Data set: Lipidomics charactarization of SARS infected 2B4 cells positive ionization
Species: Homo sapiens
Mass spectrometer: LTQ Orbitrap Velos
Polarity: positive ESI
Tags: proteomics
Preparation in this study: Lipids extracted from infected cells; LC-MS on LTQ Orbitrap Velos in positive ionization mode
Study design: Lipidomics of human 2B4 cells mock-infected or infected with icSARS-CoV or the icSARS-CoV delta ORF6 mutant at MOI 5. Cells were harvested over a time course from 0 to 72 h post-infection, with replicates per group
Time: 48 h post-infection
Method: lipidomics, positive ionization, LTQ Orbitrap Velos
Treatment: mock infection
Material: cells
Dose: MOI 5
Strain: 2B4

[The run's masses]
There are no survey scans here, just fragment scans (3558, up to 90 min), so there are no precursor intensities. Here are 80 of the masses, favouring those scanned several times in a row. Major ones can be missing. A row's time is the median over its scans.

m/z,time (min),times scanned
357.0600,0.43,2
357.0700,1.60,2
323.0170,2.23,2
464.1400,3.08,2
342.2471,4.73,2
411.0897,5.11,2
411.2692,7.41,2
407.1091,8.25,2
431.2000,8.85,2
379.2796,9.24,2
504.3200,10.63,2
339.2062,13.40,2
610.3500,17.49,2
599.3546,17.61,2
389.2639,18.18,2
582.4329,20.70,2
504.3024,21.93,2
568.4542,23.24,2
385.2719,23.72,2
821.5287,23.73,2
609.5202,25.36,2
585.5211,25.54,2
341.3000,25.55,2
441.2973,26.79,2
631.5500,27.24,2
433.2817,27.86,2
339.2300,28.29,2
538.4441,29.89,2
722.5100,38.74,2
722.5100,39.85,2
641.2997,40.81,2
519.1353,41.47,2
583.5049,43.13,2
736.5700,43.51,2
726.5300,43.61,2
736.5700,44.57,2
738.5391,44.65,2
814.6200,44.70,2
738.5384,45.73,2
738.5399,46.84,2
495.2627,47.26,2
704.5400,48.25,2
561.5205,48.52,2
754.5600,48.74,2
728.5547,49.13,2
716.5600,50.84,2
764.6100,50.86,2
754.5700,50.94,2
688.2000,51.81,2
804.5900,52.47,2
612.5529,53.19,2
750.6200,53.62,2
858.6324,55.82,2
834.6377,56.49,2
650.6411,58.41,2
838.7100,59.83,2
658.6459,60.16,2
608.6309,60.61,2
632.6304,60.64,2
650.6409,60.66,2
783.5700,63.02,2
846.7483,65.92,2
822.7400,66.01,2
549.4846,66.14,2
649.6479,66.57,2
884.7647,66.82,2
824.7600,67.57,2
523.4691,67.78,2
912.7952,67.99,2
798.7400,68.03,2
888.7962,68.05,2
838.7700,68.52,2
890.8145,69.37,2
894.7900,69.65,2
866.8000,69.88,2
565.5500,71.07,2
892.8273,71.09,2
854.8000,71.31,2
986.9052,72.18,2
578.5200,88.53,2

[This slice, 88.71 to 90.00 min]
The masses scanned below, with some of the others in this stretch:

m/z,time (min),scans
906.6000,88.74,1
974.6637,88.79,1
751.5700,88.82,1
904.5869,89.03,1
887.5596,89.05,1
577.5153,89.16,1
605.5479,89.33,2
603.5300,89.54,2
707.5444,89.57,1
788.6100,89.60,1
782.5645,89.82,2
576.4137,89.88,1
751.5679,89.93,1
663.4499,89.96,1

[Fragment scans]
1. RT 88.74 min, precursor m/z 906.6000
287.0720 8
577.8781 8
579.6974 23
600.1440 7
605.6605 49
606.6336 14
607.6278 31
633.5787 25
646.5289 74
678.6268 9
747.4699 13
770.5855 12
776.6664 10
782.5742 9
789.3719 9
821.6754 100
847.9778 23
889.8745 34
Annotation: Tentative composition C47H89NO13P+. Another ion of the same compound would help confirm this.

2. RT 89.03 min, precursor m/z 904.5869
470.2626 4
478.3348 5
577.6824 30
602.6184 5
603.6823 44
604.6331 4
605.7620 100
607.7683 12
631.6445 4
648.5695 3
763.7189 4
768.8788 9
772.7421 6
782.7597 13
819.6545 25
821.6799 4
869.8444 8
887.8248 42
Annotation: Tentative composition C47H87NO13P+. Some main peaks are unassigned, so the spectrum may be mixed.

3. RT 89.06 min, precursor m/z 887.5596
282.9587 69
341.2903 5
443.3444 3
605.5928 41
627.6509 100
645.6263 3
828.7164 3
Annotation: Tentative composition C45H85NaO13P+. A better scan would help confirm this.

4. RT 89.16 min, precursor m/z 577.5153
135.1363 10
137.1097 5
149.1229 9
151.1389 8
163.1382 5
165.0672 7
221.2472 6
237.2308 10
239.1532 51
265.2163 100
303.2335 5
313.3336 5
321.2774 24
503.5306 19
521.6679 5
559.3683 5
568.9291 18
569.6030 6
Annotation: Composition C37H69O4+; not identified further. A better scan would help confirm this.

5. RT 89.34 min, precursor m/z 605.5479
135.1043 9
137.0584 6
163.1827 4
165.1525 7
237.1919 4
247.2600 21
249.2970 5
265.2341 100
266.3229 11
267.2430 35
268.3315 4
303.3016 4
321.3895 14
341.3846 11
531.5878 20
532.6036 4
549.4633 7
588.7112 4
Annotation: Tentative composition C39H73O4+. A better scan would help confirm this.

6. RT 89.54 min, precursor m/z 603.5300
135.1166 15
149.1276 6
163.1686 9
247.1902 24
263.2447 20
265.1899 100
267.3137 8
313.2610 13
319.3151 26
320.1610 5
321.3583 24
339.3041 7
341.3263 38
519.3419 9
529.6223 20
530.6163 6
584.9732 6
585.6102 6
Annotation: Composition C39H71O4+; not identified further. A better scan would help confirm this. Some main peaks are unassigned, so the spectrum may be mixed.

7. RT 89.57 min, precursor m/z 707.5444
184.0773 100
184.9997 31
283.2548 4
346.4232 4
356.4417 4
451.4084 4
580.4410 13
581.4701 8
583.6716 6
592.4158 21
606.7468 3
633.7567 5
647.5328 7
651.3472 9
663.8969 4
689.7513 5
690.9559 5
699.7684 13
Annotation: Tentative composition C41H76N2O5P+.

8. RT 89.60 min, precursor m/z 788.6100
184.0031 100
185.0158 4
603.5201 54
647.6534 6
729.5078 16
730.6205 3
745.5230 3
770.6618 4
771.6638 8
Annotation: Tentative composition C44H87NO8P+. A better scan would help confirm this.

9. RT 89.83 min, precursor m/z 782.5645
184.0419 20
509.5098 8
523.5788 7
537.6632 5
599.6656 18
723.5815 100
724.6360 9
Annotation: Tentative composition C44H81NO8P+.

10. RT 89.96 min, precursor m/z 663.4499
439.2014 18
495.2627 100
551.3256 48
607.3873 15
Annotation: Mass differences fit C4H8 to 607.3873. Likely Tris(2,4-di-tert-butylphenyl)phosphate, CC(C)(C)c1ccc(OP(=O)(Oc2ccc(C(C)(C)C)cc2C(C)(C)C)Oc2ccc(C(C)(C)C)cc2C(C)(C)C)c(C(C)(C)C)c1 or a close isomer (C42H63O4P, [M+H]+). (p = 0.75). Likely class: Organic phosphoric acids and derivatives.
Candidates for C42H63O4P [M+H]+, with the chance of each:
  0.43 Tris(2,4-di-tert-butylphenyl)phosphate, CC(C)(C)c1ccc(OP(=O)(Oc2ccc(C(C)(C)C)cc2C(C)(C)C)Oc2ccc(C(C)(C)C)cc2C(C)(C)C)c(C(C)(C)C)c1
  0.04 tris(3,5-ditert-butylphenyl) phosphate, CC(C)(C)c1cc(OP(=O)(Oc2cc(C(C)(C)C)cc(C(C)(C)C)c2)Oc2cc(C(C)(C)C)cc(C(C)(C)C)c2)cc(C(C)(C)C)c1
  0.53 none of these

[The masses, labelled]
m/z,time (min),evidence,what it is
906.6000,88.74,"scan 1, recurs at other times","tentatively C47H89NO13P+ (perhaps background, or a peak's tail)"
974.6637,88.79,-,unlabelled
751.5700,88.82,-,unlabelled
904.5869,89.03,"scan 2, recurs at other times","tentatively C47H87NO13P+ (the spectrum may be mixed) (perhaps background, or a peak's tail)"
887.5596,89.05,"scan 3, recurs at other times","tentatively C45H85NaO13P+ (perhaps background, or a peak's tail)"
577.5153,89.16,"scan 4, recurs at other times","probably C37H69O4+ (perhaps background, or a peak's tail)"
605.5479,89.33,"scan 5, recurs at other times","tentatively C39H73O4+ (perhaps background, or a peak's tail)"
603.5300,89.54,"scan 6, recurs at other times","probably C39H71O4+ (the spectrum may be mixed) (perhaps background, or a peak's tail)"
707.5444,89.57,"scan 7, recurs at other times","tentatively C41H76N2O5P+ (perhaps background, or a peak's tail)"
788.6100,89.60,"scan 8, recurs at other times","tentatively C44H87NO8P+ (perhaps background, or a peak's tail)"
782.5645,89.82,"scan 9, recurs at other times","tentatively C44H81NO8P+ (perhaps background, or a peak's tail)"
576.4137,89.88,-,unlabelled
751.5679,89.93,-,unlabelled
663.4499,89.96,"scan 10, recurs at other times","likely Tris(2,4-di-tert-butylphenyl)phosphate or an isomer, C42H63O4P [M+H]+, usually a lab contaminant (perhaps background, or a peak's tail)"